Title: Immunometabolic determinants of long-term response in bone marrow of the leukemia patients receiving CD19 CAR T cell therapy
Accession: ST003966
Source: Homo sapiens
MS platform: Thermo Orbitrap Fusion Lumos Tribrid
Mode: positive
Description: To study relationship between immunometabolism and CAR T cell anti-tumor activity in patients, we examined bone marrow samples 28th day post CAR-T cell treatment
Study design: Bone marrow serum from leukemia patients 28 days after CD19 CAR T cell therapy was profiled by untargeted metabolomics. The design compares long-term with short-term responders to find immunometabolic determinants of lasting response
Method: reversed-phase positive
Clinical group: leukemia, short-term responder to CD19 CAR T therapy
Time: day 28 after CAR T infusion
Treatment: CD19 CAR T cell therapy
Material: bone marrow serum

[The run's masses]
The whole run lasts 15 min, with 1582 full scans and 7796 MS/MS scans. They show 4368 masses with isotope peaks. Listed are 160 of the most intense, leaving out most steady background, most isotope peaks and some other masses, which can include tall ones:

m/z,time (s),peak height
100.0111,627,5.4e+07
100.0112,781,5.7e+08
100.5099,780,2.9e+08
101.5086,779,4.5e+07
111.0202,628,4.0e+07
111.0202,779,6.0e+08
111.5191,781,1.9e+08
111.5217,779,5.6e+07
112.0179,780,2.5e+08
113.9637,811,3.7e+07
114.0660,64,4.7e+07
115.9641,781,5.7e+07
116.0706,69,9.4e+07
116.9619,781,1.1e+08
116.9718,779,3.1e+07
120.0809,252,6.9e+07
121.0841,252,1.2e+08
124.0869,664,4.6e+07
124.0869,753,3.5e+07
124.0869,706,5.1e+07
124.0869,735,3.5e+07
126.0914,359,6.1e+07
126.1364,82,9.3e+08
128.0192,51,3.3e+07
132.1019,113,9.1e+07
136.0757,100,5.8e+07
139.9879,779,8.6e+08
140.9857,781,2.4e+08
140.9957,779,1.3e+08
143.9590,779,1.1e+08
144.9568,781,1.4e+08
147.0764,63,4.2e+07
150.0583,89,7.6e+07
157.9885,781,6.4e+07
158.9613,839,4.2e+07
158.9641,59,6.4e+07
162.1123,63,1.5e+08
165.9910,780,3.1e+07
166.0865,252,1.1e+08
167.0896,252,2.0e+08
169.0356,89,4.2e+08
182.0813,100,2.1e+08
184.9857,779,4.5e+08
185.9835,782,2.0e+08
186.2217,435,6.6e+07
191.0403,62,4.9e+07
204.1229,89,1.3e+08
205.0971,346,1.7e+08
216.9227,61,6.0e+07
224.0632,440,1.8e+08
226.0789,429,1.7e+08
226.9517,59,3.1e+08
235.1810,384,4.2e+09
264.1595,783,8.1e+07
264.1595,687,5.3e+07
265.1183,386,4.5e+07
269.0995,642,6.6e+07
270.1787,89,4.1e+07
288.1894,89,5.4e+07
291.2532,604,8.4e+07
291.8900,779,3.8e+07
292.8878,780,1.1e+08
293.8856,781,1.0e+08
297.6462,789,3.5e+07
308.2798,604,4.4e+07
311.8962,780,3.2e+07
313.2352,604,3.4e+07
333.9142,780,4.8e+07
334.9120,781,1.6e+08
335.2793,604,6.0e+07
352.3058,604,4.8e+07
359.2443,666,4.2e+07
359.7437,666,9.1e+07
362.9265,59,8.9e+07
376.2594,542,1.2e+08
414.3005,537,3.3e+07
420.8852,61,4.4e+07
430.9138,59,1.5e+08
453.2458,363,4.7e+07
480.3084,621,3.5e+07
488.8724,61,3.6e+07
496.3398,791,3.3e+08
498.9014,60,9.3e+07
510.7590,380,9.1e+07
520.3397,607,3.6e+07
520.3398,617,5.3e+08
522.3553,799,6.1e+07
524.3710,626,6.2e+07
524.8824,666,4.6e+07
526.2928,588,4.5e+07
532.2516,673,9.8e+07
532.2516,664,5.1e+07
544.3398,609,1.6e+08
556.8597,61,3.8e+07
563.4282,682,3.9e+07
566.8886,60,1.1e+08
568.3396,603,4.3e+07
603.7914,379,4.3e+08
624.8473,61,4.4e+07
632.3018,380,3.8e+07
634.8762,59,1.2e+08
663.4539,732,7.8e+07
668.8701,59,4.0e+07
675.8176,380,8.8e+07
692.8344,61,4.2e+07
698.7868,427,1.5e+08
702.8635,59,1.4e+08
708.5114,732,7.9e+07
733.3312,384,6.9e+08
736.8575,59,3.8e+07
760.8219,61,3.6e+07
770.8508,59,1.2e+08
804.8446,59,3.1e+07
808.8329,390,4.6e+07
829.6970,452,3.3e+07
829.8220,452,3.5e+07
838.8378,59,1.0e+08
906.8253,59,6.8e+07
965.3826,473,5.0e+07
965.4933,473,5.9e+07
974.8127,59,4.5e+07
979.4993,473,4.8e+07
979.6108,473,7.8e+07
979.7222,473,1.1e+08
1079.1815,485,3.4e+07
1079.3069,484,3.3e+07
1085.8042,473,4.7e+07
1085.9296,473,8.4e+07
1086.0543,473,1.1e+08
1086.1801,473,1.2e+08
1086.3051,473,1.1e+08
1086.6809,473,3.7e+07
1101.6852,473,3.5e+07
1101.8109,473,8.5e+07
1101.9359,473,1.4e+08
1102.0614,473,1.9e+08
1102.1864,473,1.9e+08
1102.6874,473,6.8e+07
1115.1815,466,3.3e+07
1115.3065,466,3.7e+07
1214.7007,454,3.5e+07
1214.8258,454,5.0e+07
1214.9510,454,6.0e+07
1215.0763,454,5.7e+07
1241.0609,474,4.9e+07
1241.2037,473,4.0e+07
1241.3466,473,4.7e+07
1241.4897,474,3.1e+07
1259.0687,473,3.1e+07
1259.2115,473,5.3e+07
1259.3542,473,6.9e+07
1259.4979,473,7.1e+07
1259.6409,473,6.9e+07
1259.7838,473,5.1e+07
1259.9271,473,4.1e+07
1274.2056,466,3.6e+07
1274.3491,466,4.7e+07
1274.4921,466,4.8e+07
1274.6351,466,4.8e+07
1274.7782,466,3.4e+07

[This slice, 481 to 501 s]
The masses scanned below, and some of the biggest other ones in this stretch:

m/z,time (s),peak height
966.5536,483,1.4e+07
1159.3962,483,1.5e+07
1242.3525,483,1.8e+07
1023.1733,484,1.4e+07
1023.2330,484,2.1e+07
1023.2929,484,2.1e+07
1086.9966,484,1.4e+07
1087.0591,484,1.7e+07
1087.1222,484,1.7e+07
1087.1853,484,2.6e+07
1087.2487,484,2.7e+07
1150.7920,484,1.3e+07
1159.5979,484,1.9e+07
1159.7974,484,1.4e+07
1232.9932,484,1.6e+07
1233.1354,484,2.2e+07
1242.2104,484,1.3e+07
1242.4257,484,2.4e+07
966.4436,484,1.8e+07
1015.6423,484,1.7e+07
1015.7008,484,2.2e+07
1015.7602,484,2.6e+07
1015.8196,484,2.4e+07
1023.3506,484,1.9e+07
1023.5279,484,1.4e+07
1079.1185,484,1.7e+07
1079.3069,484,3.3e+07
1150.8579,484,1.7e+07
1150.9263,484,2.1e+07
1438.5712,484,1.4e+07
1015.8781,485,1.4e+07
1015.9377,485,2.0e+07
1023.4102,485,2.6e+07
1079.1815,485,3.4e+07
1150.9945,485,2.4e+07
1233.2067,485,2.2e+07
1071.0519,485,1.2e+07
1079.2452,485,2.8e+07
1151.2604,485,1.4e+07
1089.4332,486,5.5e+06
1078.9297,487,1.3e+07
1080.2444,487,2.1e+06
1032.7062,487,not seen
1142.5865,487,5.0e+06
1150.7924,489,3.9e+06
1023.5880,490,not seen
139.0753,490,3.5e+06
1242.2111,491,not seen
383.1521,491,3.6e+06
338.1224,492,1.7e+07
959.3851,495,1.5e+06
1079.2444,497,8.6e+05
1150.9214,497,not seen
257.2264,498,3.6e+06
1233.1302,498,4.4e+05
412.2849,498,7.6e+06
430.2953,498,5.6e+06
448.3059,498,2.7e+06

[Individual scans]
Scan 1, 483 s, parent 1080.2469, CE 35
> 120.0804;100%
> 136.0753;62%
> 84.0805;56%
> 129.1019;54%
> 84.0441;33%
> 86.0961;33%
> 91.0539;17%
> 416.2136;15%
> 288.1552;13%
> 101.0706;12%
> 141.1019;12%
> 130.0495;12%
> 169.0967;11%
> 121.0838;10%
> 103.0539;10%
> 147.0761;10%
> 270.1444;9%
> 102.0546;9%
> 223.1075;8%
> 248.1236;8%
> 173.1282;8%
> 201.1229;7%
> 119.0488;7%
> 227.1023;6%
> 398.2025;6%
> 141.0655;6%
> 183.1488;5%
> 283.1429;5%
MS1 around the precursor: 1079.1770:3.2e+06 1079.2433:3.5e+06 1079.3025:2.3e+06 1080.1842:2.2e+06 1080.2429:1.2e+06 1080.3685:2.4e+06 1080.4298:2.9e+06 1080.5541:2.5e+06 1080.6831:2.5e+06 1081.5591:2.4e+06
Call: Formula: undetermined. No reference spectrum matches. The spectrum may be mixed.

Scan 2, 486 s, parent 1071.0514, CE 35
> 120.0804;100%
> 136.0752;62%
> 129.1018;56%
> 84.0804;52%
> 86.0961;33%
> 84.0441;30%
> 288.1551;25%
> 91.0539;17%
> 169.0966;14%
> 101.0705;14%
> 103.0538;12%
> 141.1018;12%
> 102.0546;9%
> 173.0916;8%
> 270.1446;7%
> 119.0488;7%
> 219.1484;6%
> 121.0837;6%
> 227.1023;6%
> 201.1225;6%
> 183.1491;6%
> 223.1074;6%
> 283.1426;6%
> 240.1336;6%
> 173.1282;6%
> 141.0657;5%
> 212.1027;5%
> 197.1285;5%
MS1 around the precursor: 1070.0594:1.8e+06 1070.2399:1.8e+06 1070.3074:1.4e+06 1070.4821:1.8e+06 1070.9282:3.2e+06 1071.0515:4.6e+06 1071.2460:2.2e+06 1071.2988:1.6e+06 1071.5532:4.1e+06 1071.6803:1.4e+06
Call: Formula: undetermined. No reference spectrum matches. The spectrum may be mixed.

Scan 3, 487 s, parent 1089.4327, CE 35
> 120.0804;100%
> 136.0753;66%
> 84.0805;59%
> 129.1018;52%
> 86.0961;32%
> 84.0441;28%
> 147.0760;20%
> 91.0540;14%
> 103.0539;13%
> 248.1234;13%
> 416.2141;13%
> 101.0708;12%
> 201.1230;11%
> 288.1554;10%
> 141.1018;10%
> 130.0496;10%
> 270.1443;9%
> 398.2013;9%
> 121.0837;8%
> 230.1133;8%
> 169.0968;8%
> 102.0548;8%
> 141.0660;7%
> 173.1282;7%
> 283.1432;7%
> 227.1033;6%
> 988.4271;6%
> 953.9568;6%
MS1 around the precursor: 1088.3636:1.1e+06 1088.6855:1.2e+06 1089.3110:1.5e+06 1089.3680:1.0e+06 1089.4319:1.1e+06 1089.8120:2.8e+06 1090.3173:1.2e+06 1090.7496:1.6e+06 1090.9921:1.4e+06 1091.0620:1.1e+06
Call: Formula: undetermined. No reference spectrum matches. The spectrum may be mixed.

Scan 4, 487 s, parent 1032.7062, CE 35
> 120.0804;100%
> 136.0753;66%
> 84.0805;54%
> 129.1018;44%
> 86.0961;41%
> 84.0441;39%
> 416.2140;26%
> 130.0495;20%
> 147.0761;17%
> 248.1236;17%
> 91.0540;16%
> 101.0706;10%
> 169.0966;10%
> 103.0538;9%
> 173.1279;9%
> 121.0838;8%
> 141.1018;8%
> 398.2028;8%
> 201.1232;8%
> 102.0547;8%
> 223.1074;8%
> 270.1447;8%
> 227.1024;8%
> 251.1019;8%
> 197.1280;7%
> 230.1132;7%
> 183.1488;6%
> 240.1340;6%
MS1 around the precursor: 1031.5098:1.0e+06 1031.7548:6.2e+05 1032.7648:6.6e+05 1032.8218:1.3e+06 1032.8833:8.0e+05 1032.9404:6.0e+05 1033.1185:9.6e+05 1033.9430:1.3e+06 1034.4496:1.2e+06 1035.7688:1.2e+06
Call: Formula: undetermined. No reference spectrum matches.

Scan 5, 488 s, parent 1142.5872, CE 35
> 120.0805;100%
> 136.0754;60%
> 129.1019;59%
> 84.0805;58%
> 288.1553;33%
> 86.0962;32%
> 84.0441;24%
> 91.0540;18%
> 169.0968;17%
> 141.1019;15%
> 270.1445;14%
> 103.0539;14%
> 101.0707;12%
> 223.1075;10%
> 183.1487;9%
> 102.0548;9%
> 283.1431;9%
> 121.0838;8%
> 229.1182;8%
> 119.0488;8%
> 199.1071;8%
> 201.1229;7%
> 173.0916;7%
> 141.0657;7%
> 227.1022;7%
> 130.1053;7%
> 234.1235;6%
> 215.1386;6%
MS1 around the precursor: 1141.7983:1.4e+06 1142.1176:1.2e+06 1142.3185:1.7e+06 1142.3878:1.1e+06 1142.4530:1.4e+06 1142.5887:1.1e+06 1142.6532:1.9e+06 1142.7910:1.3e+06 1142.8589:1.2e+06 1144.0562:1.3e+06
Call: Formula: undetermined. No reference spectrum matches. The spectrum may be mixed.

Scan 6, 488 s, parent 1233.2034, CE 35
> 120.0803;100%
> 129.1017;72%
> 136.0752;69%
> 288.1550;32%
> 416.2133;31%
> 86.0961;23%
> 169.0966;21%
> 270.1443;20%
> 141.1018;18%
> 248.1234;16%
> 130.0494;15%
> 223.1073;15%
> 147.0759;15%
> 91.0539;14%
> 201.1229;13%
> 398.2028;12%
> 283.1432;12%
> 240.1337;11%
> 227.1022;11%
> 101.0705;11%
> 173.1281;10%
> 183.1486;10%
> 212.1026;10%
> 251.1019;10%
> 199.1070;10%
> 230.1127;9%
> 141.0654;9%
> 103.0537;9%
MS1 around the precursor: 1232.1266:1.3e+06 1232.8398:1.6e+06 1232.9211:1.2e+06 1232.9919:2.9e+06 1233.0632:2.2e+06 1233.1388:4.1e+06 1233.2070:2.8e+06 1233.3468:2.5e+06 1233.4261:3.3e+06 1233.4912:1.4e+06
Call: Formula: undetermined. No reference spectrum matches. The spectrum may be mixed.

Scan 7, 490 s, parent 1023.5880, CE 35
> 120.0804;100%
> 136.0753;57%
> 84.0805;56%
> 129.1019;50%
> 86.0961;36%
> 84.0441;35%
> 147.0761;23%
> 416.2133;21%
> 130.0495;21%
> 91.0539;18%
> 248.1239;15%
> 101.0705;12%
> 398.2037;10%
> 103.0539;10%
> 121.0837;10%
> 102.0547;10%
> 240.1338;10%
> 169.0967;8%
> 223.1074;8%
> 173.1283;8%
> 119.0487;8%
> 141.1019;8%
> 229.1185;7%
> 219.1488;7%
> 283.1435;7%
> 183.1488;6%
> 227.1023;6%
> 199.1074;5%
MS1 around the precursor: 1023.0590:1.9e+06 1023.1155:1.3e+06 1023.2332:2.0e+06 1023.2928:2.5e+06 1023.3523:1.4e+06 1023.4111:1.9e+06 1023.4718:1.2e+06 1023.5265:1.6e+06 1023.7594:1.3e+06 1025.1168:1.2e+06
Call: Formula: undetermined. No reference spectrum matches.

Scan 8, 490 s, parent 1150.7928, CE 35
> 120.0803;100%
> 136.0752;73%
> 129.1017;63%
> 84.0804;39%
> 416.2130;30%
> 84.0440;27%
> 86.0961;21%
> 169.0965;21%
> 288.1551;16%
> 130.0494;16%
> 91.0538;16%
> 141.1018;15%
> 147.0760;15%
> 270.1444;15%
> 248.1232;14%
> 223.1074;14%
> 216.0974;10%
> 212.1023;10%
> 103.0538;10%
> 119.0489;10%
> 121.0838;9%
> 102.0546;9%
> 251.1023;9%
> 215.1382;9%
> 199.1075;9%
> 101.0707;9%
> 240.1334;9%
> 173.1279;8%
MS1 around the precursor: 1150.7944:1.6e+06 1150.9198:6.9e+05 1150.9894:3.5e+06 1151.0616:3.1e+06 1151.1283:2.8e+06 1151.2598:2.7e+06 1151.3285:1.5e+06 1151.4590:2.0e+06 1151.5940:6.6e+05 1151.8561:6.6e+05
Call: Formula: undetermined. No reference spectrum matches. The spectrum may be mixed.

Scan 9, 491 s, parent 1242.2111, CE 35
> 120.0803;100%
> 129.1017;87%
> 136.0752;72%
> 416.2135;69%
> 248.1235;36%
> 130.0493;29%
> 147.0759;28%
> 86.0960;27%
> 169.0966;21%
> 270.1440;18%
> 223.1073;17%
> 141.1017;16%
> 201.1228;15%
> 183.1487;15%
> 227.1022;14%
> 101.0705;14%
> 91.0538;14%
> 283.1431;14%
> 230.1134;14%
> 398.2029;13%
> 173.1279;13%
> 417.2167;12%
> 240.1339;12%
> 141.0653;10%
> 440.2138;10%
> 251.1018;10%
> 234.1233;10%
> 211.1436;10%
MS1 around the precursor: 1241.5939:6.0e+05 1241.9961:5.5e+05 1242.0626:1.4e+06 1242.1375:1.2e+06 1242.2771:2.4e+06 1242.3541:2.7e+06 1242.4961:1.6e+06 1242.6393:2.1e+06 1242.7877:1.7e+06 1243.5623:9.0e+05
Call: Formula: undetermined. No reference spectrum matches.

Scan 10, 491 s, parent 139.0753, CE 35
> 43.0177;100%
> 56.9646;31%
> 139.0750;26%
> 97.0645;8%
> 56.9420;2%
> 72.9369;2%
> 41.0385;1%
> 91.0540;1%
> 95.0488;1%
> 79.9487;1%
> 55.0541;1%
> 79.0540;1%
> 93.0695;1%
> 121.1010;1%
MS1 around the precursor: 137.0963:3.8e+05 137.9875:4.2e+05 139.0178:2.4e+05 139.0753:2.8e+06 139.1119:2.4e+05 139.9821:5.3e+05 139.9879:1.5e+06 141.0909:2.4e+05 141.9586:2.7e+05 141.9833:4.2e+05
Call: Likely formula C8H10O2 ([M+H]+, ion C8H11O2+).
Assigned peaks: m/z 139.0750 C8H11O2+ precursor; m/z 97.0645 C6H9O+ (C2H2O lost); m/z 43.0177 C2H3O+ (C6H8O lost)
Possible structures for C8H10O2 [M+H]+ (probability): 3-Acetyl-2,5-dimethylfuran, CC(=O)c1cc(C)oc1C 0.36; 2-Acetyl-3,5-dimethylfuran, CC(=O)c1oc(C)cc1C 0.04; 1-(4-methylfuran-2-yl)propan-2-one, CC(=O)Cc1cc(C)co1 0.03; not listed 0.57

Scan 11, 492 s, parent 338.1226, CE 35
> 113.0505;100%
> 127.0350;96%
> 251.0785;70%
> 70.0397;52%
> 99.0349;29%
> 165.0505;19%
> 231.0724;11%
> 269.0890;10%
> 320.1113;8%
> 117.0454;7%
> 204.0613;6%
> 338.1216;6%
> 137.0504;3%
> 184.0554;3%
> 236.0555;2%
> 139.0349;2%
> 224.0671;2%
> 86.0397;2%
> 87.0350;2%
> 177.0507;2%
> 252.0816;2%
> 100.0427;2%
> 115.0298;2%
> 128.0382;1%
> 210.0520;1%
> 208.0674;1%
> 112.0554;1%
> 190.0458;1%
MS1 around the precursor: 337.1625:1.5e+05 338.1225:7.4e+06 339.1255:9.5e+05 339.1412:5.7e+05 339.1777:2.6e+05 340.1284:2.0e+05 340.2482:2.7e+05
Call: Formula: undetermined. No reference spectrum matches.

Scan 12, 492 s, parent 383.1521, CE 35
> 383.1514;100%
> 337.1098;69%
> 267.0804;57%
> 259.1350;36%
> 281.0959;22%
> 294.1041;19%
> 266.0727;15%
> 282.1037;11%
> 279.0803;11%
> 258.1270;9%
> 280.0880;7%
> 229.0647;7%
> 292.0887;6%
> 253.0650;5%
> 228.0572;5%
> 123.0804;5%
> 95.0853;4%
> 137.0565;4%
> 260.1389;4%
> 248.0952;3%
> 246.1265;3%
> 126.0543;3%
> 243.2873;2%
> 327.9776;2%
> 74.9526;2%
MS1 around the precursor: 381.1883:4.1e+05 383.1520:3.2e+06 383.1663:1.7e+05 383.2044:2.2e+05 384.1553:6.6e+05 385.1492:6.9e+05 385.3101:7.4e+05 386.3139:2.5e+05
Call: Likely formula C22H23ClN2O2 ([M+H]+, ion C22H24ClN2O2+). Class: Benzazepines.
Assigned peaks: m/z 383.1514 C22H24ClN2O2+ precursor; m/z 337.1098 C20H18ClN2O+ (C2H6O lost); m/z 294.1041 C19H17ClN+ (C3H7NO2 lost); m/z 292.0887 C19H15ClN+ (C3H9NO2 lost); m/z 282.1037 C18H17ClN+; m/z 281.0959 C18H16ClN+•; m/z 280.0880 C18H15ClN+; m/z 279.0803 C18H14ClN+•; m/z 267.0804 C17H14ClN+•; m/z 266.0727 C17H13ClN+; m/z 259.1350 C19H17N+•; m/z 258.1270 C19H16N+; m/z 246.1265 C18H16N+; m/z 228.0572 C14H11ClN+; m/z 123.0804 C8H11O+; m/z 95.0853 C7H11+

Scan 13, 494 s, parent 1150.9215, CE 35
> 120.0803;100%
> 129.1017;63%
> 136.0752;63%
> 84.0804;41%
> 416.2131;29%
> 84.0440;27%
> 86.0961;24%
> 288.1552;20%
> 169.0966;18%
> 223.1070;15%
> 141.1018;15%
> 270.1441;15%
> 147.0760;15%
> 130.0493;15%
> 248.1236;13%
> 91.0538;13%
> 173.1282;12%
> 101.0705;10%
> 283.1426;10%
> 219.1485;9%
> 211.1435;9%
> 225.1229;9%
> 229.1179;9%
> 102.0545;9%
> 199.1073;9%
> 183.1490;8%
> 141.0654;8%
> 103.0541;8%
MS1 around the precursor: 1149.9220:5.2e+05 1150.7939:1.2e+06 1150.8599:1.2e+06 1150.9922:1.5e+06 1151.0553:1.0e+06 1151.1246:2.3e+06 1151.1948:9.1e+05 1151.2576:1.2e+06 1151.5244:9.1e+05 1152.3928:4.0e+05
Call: Formula: undetermined. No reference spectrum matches.

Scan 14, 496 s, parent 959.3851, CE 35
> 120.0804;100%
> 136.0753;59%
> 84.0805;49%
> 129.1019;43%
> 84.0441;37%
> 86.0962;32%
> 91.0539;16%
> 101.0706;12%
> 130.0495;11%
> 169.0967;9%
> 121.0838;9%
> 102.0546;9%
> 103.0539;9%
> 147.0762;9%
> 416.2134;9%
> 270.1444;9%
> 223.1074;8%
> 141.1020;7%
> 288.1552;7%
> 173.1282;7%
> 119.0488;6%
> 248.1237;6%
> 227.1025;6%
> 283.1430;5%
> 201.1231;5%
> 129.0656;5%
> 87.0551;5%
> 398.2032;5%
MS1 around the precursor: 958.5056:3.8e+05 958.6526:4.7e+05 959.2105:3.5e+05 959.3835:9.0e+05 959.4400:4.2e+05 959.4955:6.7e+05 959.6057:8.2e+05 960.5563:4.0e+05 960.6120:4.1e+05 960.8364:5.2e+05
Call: Formula: undetermined. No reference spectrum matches. The spectrum may be mixed.

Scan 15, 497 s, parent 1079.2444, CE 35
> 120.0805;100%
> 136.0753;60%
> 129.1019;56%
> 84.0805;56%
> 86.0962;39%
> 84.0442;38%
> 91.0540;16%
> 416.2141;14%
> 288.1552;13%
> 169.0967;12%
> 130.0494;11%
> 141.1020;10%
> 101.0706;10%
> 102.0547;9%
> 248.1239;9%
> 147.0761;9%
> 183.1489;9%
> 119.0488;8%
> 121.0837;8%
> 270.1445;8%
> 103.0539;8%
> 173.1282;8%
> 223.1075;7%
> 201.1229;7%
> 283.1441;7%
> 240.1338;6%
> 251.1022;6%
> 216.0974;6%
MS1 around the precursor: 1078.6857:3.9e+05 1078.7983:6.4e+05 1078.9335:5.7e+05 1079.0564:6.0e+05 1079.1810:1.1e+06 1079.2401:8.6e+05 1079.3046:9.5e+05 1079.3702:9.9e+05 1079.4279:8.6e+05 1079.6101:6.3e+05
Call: Formula: undetermined. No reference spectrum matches. The spectrum may be mixed.

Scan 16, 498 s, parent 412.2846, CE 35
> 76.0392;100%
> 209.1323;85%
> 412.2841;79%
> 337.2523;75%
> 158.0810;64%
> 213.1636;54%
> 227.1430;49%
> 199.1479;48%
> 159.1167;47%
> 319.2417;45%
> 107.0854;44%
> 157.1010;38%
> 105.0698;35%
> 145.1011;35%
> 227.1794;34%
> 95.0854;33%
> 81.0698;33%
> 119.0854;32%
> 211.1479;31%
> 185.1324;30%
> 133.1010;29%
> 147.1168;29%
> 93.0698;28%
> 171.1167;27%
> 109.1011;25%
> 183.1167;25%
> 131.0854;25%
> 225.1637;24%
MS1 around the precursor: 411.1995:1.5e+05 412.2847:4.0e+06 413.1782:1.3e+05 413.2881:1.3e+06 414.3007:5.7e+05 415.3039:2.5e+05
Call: Composition C26H38NO3+; not identified further. Class: Steroids and steroid derivatives.
Assigned peaks: m/z 412.2841 C26H38NO3+ precursor; m/z 337.2523 C24H33O+ (C2H5NO2 lost); m/z 319.2417 C24H31+ (C2H7NO3 lost); m/z 227.1794 C17H23+; m/z 227.1430 C16H19O+; m/z 225.1637 C17H21+; m/z 213.1636 C16H21+; m/z 211.1479 C16H19+; m/z 209.1323 C16H17+; m/z 199.1479 C15H19+; m/z 185.1324 C14H17+; m/z 183.1167 C14H15+; m/z 171.1167 C13H15+; m/z 159.1167 C12H15+; m/z 158.0810 C7H12NO3+; m/z 157.1010 C12H13+; m/z 147.1168 C11H15+; m/z 145.1011 C11H13+; m/z 133.1010 C10H13+; m/z 131.0854 C10H11+; m/z 119.0854 C9H11+; m/z 109.1011 C8H13+; m/z 107.0854 C8H11+; m/z 105.0698 C8H9+; m/z 95.0854 C7H11+; m/z 93.0698 C7H9+; m/z 81.0698 C6H9+; m/z 76.0392 C2H6NO2+

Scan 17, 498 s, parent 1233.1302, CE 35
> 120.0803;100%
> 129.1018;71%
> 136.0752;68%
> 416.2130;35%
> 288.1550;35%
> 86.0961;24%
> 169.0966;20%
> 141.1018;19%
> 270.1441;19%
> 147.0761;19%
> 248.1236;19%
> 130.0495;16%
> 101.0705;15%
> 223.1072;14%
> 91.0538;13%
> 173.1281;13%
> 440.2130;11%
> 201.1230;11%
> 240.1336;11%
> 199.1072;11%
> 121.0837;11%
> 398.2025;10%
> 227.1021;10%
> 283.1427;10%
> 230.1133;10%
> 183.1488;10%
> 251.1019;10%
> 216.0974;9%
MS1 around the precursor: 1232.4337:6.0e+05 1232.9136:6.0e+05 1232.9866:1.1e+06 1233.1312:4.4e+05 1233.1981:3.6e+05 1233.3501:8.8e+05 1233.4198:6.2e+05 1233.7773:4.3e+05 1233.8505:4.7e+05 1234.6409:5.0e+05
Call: Formula: undetermined. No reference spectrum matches. The spectrum may be mixed.

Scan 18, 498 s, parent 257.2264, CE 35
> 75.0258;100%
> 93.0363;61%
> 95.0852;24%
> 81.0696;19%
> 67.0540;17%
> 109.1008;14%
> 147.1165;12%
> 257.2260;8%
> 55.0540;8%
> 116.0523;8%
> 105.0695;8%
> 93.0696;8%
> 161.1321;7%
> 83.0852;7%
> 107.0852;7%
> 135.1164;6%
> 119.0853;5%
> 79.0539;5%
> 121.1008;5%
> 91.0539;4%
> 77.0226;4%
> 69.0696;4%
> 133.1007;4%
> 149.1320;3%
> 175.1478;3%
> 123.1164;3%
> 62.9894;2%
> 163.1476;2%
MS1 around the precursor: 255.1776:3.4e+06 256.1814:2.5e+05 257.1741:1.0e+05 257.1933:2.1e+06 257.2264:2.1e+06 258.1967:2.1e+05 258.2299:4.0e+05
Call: Tentative composition C19H29+. This spectrum alone may not be enough to confirm it. Some main peaks are unassigned, so the spectrum may be mixed. The spectrum may be mixed.

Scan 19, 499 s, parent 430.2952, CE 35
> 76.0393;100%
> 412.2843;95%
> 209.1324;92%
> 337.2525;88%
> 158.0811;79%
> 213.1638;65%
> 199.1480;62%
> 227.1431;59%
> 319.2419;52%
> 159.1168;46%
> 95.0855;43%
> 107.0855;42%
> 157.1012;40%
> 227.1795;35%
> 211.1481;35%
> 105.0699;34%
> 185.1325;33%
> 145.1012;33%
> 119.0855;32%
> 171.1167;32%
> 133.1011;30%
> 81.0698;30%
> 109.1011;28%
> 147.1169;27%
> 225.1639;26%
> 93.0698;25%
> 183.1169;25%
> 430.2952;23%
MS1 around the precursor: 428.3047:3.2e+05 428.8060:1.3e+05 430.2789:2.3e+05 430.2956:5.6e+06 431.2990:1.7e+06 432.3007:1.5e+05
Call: Composition C26H40NO4+; not identified further. Class: Steroids and steroid derivatives.
Assigned peaks: m/z 430.2952 C26H40NO4+ precursor; m/z 412.2843 C26H38NO3+ (H2O lost); m/z 337.2525 C24H33O+ (C2H7NO3 lost); m/z 319.2419 C24H31+; m/z 227.1795 C17H23+; m/z 227.1431 C16H19O+; m/z 225.1639 C17H21+; m/z 213.1638 C16H21+; m/z 211.1481 C16H19+; m/z 209.1324 C16H17+; m/z 199.1480 C15H19+; m/z 185.1325 C14H17+; m/z 183.1169 C14H15+; m/z 171.1167 C13H15+; m/z 159.1168 C12H15+; m/z 158.0811 C7H12NO3+; m/z 157.1012 C12H13+; m/z 147.1169 C11H15+; m/z 145.1012 C11H13+; m/z 133.1011 C10H13+; m/z 119.0855 C9H11+; m/z 109.1011 C8H13+; m/z 107.0855 C8H11+; m/z 105.0699 C8H9+; m/z 95.0855 C7H11+; m/z 93.0698 C7H9+; m/z 81.0698 C6H9+; m/z 76.0393 C2H6NO2+

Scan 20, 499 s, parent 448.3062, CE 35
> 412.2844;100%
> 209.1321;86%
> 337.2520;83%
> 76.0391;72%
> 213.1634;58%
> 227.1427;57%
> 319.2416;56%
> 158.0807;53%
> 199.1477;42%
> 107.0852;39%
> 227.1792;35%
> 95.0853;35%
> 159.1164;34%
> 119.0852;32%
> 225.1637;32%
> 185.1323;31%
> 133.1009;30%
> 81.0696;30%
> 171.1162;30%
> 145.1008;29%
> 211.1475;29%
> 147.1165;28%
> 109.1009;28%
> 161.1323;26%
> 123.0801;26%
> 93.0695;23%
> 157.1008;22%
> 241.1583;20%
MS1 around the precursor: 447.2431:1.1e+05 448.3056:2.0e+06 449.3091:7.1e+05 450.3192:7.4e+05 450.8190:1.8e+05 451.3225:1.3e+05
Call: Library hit: glycocholic acid; C26H43NO6; [M+H-H2O]+; CC(CCC(=O)NCC(=O)O)C1CCC2C3C(O)CC4CC(O)CCC4(C)C3CC(O)C12C. (Lipids and lipid-like molecules > Steroids and steroid derivatives).
Assigned peaks: m/z 412.2844 C26H38NO3+ (2 H2O lost); m/z 337.2520 C24H33O+; m/z 319.2416 C24H31+; m/z 241.1583 C17H21O+; m/z 227.1792 C17H23+; m/z 227.1427 C16H19O+; m/z 225.1637 C17H21+; m/z 213.1634 C16H21+; m/z 211.1475 C16H19+; m/z 209.1321 C16H17+; m/z 199.1477 C15H19+; m/z 185.1323 C14H17+; m/z 171.1162 C13H15+; m/z 161.1323 C12H17+; m/z 159.1164 C12H15+; m/z 158.0807 C7H12NO3+ (*C(C)CCC(=O)NCC(=O)O); m/z 157.1008 C12H13+; m/z 147.1165 C11H15+; m/z 145.1008 C11H13+; m/z 133.1009 C10H13+; m/z 119.0852 C9H11+; m/z 109.1009 C8H13+; m/z 107.0852 C8H11+; m/z 95.0853 C7H11+; m/z 93.0695 C7H9+; m/z 81.0696 C6H9+; m/z 76.0391 C2H6NO2+

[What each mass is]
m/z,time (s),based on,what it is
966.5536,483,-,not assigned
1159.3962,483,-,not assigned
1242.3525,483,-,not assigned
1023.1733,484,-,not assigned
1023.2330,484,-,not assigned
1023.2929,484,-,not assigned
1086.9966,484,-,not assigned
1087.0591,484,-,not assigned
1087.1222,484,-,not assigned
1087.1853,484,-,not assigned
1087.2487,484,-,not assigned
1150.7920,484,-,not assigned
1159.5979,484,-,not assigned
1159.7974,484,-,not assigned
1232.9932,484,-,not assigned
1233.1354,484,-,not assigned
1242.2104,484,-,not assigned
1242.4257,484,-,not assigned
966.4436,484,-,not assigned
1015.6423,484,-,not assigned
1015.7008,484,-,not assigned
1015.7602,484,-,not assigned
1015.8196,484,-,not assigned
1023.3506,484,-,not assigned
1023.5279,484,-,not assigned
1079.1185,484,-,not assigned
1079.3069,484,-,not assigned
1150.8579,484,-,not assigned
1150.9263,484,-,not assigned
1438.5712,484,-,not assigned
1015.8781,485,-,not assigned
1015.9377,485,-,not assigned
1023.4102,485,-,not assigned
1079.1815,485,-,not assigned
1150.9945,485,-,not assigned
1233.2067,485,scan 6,not assigned
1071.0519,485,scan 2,not assigned
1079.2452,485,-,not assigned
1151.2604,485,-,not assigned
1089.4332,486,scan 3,not assigned
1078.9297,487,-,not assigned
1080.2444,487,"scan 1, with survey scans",probably an isotope peak of 1079.2452
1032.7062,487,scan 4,not assigned
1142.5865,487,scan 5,not assigned
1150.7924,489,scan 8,not assigned
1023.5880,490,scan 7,not assigned
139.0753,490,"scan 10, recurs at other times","probably C8H10O2 [M+H]+ (perhaps background, or a peak's tail)"
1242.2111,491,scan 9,not assigned
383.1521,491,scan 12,probably C22H23ClN2O2 [M+H]+
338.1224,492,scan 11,not assigned
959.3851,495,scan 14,not assigned
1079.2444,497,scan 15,not assigned
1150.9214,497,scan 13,not assigned
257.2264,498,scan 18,tentatively C19H29+ (the spectrum may be mixed)
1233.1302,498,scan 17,not assigned
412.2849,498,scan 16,C26H38NO3+
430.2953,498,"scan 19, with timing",probably [M+H-2H2O]+ of the molecule that gives 448.3059 (putatively glycocholic acid)
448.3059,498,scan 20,"putatively glycocholic acid, C26H43NO6 [M+H-H2O]+"

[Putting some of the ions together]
- At 498 s, 2 masses probably come from one molecule, putatively glycocholic acid (C26H43NO6): 448.3059 [M+H-H2O]+ and 430.2953 [M+H-2H2O]+.